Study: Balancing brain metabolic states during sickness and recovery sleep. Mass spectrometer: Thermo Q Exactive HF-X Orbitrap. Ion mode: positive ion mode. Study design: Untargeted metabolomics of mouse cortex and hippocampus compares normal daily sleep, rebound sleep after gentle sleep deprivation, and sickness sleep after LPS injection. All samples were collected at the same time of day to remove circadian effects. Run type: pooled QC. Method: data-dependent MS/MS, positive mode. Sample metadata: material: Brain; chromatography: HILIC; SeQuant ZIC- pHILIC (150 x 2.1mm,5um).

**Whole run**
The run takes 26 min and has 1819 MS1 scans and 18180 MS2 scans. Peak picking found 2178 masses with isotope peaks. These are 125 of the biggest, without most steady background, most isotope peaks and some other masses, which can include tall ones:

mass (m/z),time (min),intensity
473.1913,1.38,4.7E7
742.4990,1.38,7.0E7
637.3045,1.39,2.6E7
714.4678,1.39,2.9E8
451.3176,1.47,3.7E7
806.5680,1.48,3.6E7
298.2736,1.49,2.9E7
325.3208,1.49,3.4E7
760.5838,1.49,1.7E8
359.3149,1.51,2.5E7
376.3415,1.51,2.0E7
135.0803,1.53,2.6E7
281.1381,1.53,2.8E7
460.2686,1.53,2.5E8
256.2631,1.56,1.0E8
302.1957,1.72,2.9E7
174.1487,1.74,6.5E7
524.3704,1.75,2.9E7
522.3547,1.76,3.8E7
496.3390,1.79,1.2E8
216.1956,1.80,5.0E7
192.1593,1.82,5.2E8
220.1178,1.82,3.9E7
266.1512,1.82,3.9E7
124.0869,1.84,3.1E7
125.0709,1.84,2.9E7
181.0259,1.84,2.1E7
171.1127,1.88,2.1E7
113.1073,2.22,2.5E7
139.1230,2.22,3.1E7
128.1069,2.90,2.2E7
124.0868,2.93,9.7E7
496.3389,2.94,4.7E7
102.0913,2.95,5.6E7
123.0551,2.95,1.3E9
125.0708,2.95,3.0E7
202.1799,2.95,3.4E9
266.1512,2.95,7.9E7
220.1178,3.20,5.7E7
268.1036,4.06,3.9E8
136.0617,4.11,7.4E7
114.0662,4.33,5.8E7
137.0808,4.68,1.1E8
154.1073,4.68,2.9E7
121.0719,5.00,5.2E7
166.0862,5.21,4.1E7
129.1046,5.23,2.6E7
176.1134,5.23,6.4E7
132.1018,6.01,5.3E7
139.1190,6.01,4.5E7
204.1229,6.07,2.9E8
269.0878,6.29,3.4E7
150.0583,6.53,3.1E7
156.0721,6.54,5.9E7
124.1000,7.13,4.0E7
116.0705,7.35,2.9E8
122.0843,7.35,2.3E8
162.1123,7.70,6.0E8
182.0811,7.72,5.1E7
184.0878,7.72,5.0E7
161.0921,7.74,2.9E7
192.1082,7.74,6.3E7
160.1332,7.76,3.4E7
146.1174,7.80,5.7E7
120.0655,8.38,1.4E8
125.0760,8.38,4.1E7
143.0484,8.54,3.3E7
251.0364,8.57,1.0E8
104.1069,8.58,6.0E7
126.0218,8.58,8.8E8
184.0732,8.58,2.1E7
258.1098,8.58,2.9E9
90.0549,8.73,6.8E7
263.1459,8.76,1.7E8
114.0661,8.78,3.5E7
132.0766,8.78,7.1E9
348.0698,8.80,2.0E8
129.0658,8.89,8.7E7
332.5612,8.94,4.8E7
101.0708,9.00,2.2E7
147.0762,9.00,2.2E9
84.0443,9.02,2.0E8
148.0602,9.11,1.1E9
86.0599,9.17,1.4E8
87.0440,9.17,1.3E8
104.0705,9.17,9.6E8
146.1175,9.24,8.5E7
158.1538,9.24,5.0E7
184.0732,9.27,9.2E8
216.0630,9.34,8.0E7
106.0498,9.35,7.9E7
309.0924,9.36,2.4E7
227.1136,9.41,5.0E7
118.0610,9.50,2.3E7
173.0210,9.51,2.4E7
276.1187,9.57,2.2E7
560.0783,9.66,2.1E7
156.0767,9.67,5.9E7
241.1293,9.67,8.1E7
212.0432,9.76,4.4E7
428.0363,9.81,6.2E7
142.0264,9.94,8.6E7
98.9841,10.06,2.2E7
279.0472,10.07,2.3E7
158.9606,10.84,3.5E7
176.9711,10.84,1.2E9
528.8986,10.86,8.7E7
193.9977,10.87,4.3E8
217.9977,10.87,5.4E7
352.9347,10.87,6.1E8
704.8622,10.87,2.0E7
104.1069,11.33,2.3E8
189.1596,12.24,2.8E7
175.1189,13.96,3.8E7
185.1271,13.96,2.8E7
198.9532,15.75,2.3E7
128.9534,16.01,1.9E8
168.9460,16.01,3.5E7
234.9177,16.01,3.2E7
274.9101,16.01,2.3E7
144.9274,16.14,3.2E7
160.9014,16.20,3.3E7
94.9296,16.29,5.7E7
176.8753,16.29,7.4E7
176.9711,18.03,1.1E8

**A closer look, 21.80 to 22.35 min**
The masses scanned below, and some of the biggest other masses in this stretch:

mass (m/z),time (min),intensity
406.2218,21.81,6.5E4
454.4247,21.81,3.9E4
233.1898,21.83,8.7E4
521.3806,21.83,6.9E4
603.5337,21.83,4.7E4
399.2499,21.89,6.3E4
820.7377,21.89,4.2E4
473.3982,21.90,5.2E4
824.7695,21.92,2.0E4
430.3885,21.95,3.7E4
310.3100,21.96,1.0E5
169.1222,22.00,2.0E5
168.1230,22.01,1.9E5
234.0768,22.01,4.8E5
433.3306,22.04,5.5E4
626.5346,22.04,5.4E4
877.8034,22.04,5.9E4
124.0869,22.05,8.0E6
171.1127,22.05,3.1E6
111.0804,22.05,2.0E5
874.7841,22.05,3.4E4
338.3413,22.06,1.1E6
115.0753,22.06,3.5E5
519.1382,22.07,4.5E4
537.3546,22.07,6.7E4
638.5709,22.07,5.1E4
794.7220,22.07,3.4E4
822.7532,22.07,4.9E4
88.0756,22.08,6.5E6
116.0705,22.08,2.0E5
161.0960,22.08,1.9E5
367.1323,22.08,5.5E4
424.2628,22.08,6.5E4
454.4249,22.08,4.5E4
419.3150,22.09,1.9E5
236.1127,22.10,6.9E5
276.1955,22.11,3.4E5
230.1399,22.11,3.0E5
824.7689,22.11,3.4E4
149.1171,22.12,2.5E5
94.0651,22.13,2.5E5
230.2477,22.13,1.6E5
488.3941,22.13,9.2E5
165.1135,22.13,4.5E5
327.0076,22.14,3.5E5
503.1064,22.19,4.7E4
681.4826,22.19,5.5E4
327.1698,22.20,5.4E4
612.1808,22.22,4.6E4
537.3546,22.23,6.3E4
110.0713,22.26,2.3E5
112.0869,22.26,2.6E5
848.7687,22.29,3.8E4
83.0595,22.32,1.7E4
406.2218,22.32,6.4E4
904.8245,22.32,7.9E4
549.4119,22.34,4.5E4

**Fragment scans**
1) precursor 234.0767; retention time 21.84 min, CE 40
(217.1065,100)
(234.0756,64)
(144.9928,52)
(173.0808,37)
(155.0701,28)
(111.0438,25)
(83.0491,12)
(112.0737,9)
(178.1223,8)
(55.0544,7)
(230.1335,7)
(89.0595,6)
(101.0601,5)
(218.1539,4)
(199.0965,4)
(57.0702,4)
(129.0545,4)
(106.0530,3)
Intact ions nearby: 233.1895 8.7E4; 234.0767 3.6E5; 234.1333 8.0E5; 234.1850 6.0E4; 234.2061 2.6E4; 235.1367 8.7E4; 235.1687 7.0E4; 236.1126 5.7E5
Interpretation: Ion formula probably C7H17NNaO4S+. The spectrum may be mixed.

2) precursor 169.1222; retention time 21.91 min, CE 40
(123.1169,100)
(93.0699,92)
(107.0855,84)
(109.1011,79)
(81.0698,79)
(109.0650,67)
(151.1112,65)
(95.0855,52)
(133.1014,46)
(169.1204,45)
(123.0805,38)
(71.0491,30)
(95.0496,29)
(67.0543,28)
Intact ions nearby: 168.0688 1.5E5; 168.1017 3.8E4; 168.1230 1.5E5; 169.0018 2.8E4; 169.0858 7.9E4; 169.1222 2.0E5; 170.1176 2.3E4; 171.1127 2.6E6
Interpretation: C10H17O2+; most likely C10H16O2 as [M+H]+. No structure assigned. (p = 0.95).
Peak assignments: 67.0543 C5H7+; 71.0491 C4H7O+ (C6H10O lost); 81.0698 C6H9+ (C4H8O2 lost); 93.0699 C7H9+ (C3H8O2 lost); 95.0496 C6H7O+ (C4H10O lost); 95.0855 C7H11+ (C3H6O2 lost); 107.0855 C8H11+ (C2H6O2 lost); 109.0650 C7H9O+ (C3H8O lost); 109.1011 C8H13+ (C2H4O2 lost); 123.0805 C8H11O+ (C2H6O lost); 123.1169 C9H15+ (CH2O2 lost); 133.1014 C10H13+ (2 H2O lost); 151.1112 C10H15O+ (H2O lost); 169.1204 C10H17O2+ (precursor)

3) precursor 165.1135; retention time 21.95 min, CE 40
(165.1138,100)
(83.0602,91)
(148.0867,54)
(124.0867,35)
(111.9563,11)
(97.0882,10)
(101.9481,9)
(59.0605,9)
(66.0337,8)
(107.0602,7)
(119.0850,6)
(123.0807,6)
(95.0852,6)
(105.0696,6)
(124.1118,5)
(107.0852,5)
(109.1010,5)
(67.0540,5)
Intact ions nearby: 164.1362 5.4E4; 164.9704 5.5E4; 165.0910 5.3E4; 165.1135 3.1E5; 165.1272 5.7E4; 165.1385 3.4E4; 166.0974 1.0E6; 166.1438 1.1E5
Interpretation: Ion formula C8H13N4+; adduct and structure open. (p = 1.00).
Peak assignments: 59.0605 C2H7N2+; 66.0337 C4H4N+ (C4H9N3 lost); 67.0540 C5H7+ (C3H6N4 lost); 83.0602 C4H7N2+ (C4H6N2 lost); 107.0602 C6H7N2+ (C2H6N2 lost); 124.0867 C6H10N3+ (C2H3N lost); 148.0867 C8H10N3+ (NH3 lost); 165.1138 C8H13N4+ (precursor)

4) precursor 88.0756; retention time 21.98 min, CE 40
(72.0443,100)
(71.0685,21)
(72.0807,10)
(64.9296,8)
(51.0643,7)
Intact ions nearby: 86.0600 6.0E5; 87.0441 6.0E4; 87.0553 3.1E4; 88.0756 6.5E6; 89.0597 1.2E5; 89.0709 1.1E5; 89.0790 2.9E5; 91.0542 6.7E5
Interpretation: Ion formula C4H10NO+; adduct and structure open. May be an in-source fragment. (p = 1.00).
Peak assignments: 72.0443 C3H6NO+ (CH4 lost)

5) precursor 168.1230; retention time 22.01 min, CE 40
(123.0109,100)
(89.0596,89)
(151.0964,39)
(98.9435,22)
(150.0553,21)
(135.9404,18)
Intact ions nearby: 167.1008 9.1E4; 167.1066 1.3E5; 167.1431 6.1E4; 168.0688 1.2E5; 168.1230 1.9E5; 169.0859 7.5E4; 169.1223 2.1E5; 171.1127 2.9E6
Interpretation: Ion formula probably C6H18NO4+. Another ion of the same compound would help confirm this.

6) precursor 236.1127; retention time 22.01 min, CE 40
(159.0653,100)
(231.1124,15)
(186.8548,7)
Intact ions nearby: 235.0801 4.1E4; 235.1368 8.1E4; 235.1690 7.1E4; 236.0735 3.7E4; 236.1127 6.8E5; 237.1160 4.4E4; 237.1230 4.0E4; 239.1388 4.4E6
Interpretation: Ion formula C9H18NO6+; adduct and structure open. (p = 0.97).
Structure candidates for C9H14O6 [M+NH4]+, most likely first: triacetin, CC(=O)OCC(COC(C)=O)OC(C)=O: 0.41; other: 0.59
Peak assignments: 159.0653 C7H11O4+ (C2H7NO2 lost)

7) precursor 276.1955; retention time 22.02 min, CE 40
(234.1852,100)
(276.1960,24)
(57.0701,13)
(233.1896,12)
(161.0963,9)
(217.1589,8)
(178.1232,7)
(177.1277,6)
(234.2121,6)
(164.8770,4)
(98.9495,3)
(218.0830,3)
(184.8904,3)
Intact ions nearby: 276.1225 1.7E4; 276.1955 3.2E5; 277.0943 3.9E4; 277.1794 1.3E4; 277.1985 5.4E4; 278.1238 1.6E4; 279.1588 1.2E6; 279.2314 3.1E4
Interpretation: Ion formula C17H26NO2+; adduct and structure open. (p = 0.93).
Peak assignments: 57.0701 C4H9+; 161.0963 C11H13O+; 177.1277 C12H17O+ (C5H9NO lost); 178.1232 C11H16NO+ (C6H10O lost); 217.1589 C15H21O+ (C2H5NO lost); 233.1896 C16H25O+ (HNCO lost); 234.1852 C15H24NO+ (C2H2O lost); 276.1960 C17H26NO2+ (precursor)

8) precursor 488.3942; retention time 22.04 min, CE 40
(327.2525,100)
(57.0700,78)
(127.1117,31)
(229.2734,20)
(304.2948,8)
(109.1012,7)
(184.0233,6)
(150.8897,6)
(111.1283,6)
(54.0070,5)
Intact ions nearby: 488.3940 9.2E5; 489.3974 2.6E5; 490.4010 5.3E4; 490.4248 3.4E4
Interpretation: Ion formula probably C27H54NO6+.
Peak assignments: 57.0700 C4H9+; 109.1012 C8H13+; 127.1117 C8H15O+; 327.2525 C19H35O4+

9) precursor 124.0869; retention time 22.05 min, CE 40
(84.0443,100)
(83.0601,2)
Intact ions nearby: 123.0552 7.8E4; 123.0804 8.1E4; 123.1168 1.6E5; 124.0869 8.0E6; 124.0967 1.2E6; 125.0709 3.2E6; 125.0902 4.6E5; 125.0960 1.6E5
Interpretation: Ion formula probably C6H10N3+. Some main peaks are unassigned, so the spectrum may be mixed.

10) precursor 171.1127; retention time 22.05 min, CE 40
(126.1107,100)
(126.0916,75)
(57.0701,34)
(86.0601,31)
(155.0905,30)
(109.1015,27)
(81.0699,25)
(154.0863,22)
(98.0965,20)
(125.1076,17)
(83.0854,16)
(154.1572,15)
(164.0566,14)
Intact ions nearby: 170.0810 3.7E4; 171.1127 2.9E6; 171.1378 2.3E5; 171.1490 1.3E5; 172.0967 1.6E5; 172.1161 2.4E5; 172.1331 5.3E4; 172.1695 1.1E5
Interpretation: C8H15N2O2+; most likely C8H14N2O2 as [M+H]+. No structure assigned. (p = 0.77).
Structure candidates for C8H14N2O2 [M+H]+, most likely first: Levetiracetam, CCC(C(N)=O)N1CCCC1=O: 0.24; other: 0.76
Peak assignments: 57.0701 C4H9+; 81.0699 C6H9+ (C2H6N2O2 lost); 83.0854 C6H11+ (C2H4N2O2 lost); 86.0601 C4H8NO+ (C4H7NO lost); 98.0965 C6H12N+ (C2H3NO2 lost); 125.1076 C7H13N2+ (CH2O2 lost); 126.0916 C7H12NO+ (CH3NO lost); 154.0863 C8H12NO2+ (NH3 lost)

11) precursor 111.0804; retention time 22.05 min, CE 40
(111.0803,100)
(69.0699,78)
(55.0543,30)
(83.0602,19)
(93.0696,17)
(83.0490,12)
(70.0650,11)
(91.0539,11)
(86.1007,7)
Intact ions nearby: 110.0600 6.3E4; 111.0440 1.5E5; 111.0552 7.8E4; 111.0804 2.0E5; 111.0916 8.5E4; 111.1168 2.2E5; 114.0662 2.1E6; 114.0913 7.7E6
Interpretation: Losses from the precursor: C2H2O to 69.0699. Small ions: 93.0696 C7H9+, 83.0602 C4H7N2+, 83.0490 C5H7O+, 70.0650 C4H8N+, 69.0699 C5H9+, 55.0543 C4H7+. The spectrum may be mixed.

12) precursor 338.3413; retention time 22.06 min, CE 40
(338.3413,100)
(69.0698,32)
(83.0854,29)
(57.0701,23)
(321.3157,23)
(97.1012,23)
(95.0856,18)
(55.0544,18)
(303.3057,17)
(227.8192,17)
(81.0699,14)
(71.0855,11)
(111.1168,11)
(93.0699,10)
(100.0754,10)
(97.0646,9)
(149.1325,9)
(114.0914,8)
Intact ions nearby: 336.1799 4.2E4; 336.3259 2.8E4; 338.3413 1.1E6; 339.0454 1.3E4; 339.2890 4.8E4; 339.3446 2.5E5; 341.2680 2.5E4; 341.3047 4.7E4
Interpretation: FA 22:1 amide, C22H43NO, [M+H]+ (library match). Double-bond position and branching are not determined.
Peak assignments: 55.0544 C4H7+; 57.0701 C4H9+; 69.0698 C5H9+; 71.0855 C5H11+; 81.0699 C6H9+; 83.0854 C6H11+; 93.0699 C7H9+; 95.0856 C7H11+; 97.0646 C6H9O+; 97.1012 C7H13+; 100.0754 C5H10NO+; 111.1168 C8H15+; 114.0914 C6H12NO+; 149.1325 C11H17+; 321.3157 C22H41O+ (NH3 lost); 338.3413 C22H44NO+ (precursor)

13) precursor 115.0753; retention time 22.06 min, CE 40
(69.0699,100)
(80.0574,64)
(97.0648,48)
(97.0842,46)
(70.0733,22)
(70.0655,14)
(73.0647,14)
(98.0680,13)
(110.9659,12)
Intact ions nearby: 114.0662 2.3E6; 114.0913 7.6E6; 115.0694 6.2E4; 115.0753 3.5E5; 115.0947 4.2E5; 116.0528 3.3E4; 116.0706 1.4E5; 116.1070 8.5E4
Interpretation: Losses from the precursor: H2O to 97.0648, CH2O2 to 69.0699. Small ions: 97.0648 C6H9O+, 73.0647 C4H9O+, 70.0655 C4H8N+, 69.0699 C5H9+. The spectrum may be mixed.

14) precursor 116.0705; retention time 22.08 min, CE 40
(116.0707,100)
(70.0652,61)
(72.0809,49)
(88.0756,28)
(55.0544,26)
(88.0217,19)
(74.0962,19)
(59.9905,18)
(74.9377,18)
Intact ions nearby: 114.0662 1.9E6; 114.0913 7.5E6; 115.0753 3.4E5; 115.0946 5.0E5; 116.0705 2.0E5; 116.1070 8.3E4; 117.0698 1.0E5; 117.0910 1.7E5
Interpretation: Ion formula C5H10NO2+; adduct and structure open. (p = 0.99).
Peak assignments: 55.0544 C4H7+ (CH3NO2 lost); 70.0652 C4H8N+ (CH2O2 lost); 72.0809 C4H10N+ (CO2 lost); 88.0756 C4H10NO+ (CO lost); 116.0707 C5H10NO2+ (precursor)

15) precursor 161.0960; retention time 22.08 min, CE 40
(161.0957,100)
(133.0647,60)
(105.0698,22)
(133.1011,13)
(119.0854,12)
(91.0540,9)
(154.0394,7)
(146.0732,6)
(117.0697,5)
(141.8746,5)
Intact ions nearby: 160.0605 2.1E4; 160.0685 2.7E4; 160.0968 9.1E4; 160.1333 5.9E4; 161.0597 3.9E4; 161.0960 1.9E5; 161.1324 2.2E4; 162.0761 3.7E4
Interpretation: Ion formula C11H13O+; adduct and structure open. May be an in-source fragment. (p = 1.00).
Peak assignments: 91.0540 C7H7+ (C4H6O lost); 105.0698 C8H9+ (C3H4O lost); 117.0697 C9H9+ (C2H4O lost); 119.0854 C9H11+ (C2H2O lost); 133.0647 C9H9O+ (C2H4 lost); 133.1011 C10H13+ (CO lost); 146.0732 C10H10O+•; 161.0957 C11H13O+ (precursor)

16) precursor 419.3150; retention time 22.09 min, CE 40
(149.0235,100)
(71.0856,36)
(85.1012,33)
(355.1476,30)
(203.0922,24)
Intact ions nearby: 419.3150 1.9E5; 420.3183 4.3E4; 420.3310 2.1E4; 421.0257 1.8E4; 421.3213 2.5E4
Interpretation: C26H43O4+; most likely C26H42O4 as [M+H]+. No structure assigned. (p = 0.72).
Peak assignments: 71.0856 C5H11+; 85.1012 C6H13+; 149.0235 C8H5O3+

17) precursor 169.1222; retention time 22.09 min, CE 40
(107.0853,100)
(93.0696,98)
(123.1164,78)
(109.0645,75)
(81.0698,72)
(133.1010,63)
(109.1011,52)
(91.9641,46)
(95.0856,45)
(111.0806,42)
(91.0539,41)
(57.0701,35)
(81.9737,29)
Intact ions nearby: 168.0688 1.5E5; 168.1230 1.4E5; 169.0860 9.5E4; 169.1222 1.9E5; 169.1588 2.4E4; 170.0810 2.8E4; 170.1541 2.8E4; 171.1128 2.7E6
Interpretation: C10H17O2+; most likely C10H16O2 as [M+H]+. No structure assigned. (p = 0.96).
Peak assignments: 57.0701 C4H9+; 81.0698 C6H9+ (C4H8O2 lost); 91.0539 C7H7+; 93.0696 C7H9+ (C3H8O2 lost); 95.0856 C7H11+ (C3H6O2 lost); 107.0853 C8H11+ (C2H6O2 lost); 109.0645 C7H9O+ (C3H8O lost); 109.1011 C8H13+ (C2H4O2 lost); 111.0806 C7H11O+ (C3H6O lost); 123.1164 C9H15+ (CH2O2 lost); 133.1010 C10H13+ (2 H2O lost)

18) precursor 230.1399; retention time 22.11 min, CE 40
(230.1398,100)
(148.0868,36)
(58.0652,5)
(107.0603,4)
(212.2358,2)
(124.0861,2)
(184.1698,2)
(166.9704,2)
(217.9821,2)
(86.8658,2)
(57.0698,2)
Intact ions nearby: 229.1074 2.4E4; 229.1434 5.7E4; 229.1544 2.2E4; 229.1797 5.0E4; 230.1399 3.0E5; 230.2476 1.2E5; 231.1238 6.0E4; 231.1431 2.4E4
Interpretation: Ion formula probably C12H16N5+. (p = 0.51).
Peak assignments: 57.0698 C4H9+; 58.0652 C3H8N+; 107.0603 C6H7N2+; 124.0861 C6H10N3+; 148.0868 C8H10N3+ (C4H6N2 lost); 230.1398 C12H16N5+ (precursor)

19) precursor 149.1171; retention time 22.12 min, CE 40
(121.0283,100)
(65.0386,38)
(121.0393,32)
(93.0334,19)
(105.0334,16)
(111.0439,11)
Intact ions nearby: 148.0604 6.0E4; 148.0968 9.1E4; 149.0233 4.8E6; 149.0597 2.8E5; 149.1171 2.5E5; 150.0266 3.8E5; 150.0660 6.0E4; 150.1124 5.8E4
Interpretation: Ion formula probably C7H17O3+. The spectrum may be mixed.

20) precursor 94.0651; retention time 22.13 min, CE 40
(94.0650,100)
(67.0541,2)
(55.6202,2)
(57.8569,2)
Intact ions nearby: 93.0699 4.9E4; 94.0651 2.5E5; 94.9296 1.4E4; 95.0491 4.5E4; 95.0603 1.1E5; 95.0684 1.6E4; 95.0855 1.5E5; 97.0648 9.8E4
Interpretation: Ion formula probably C6H8N+. Another ion of the same compound would help confirm this.

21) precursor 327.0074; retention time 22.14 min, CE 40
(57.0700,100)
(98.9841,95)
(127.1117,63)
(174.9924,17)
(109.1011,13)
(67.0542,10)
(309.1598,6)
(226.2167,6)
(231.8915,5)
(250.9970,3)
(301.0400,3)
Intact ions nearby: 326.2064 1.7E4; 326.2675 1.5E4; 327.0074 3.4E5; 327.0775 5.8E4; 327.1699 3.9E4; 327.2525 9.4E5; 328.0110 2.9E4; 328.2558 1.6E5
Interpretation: Ion formula probably C9H19Cl3O4P+. (p = 0.62) The spectrum may be mixed.
Peak assignments: 57.0700 C4H9+; 67.0542 C5H7+; 109.1011 C8H13+; 127.1117 C8H15O+

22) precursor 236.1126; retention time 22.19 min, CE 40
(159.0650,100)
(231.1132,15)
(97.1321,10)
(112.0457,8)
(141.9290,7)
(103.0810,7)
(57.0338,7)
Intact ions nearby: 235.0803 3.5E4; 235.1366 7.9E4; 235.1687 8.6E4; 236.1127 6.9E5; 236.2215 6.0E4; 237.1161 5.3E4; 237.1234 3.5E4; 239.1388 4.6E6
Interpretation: Tentatively triacetin, CC(=O)OCC(COC(C)=O)OC(C)=O (C9H14O6, [M+NH4]+). (p = 0.62).
Structure candidates for C9H14O6 [M+NH4]+, most likely first: triacetin, CC(=O)OCC(COC(C)=O)OC(C)=O: 0.62; other: 0.38
Peak assignments: 57.0338 C3H5O+; 159.0650 C7H11O4+ (C2H7NO2 lost)

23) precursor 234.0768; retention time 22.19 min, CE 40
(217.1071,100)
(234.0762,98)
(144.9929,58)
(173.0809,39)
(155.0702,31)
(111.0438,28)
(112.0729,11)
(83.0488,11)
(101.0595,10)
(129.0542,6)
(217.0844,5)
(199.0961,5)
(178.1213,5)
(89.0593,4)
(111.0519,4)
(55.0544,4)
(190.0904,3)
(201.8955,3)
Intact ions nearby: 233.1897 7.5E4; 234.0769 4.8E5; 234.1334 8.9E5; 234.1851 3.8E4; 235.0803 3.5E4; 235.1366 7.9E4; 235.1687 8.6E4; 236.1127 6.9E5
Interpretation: Ion formula probably C7H17NNaO4S+. The spectrum may be mixed.

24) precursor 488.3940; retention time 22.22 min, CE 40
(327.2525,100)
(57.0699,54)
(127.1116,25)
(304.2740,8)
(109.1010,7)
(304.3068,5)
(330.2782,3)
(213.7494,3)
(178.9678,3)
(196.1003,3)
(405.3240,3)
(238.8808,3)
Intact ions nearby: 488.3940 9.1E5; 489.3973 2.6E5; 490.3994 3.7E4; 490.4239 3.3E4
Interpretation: Ion formula probably C27H54NO6+.
Peak assignments: 57.0699 C4H9+; 109.1010 C8H13+; 127.1116 C8H15O+; 327.2525 C19H35O4+

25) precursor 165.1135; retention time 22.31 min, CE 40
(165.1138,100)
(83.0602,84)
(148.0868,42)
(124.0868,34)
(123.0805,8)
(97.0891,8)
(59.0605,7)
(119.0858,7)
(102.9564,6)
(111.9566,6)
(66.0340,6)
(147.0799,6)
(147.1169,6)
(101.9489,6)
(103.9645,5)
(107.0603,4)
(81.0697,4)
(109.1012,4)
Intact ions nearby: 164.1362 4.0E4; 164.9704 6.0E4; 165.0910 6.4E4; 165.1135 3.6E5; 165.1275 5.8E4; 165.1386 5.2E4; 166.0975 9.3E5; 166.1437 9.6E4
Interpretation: Ion formula C8H13N4+; adduct and structure open. (p = 1.00).
Peak assignments: 59.0605 C2H7N2+; 66.0340 C4H4N+ (C4H9N3 lost); 81.0697 C6H9+ (C2H4N4 lost); 83.0602 C4H7N2+ (C4H6N2 lost); 107.0603 C6H7N2+ (C2H6N2 lost); 124.0868 C6H10N3+ (C2H3N lost); 148.0868 C8H10N3+ (NH3 lost); 165.1138 C8H13N4+ (precursor)

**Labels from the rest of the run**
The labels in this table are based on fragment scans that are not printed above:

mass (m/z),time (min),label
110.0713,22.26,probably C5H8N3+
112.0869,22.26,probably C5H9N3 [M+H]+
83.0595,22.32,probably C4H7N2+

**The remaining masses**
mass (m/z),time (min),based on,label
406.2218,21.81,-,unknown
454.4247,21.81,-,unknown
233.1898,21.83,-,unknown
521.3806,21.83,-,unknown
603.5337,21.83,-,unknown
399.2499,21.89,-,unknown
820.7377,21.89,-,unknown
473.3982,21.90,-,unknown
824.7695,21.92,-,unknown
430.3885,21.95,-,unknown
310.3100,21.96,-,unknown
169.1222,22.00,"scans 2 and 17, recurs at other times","probably C10H16O2 [M+H]+ (perhaps background, or a peak's tail)"
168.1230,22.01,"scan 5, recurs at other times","tentatively C6H18NO4+ (perhaps background, or a peak's tail)"
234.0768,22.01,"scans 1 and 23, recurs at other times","tentatively C7H17NNaO4S+ (the spectrum may be mixed) (perhaps background, or a peak's tail)"
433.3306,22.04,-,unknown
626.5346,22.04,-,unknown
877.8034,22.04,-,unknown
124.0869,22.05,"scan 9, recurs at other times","tentatively C6H10N3+ (the spectrum may be mixed) (perhaps background, or a peak's tail)"
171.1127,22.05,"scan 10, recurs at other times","probably C8H14N2O2 [M+H]+ (perhaps background, or a peak's tail)"
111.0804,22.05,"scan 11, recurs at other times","unknown (perhaps background, or a peak's tail)"
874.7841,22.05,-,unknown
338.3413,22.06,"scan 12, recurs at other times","putatively FA 22:1 amide, C22H43NO [M+H]+, usually a lab contaminant (perhaps background, or a peak's tail)"
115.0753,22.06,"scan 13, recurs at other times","unknown (perhaps background, or a peak's tail)"
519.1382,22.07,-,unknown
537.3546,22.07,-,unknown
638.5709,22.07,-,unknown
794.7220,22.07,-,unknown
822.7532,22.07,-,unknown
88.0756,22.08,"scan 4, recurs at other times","C4H10NO+ (perhaps background, or a peak's tail)"
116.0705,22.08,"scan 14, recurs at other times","C5H10NO2+ (perhaps background, or a peak's tail)"
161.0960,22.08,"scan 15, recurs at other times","C11H13O+ (perhaps background, or a peak's tail)"
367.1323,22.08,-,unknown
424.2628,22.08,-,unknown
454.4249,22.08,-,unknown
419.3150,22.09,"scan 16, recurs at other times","probably C26H42O4 [M+H]+ (perhaps background, or a peak's tail)"
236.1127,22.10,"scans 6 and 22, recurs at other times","tentatively triacetin, C9H14O6 [M+NH4]+ (perhaps background, or a peak's tail)"
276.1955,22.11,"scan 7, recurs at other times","C17H26NO2+ (perhaps background, or a peak's tail)"
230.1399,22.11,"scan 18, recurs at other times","tentatively C12H16N5+ (perhaps background, or a peak's tail)"
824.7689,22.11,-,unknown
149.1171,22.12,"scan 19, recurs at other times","tentatively C7H17O3+ (the spectrum may be mixed) (perhaps background, or a peak's tail)"
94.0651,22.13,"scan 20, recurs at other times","tentatively C6H8N+ (perhaps background, or a peak's tail)"
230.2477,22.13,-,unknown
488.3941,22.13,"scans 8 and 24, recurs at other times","tentatively C27H54NO6+ (perhaps background, or a peak's tail)"
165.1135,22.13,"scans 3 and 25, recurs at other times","C8H13N4+ (perhaps background, or a peak's tail)"
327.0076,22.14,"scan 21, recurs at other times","tentatively C9H19Cl3O4P+ (the spectrum may be mixed) (perhaps background, or a peak's tail)"
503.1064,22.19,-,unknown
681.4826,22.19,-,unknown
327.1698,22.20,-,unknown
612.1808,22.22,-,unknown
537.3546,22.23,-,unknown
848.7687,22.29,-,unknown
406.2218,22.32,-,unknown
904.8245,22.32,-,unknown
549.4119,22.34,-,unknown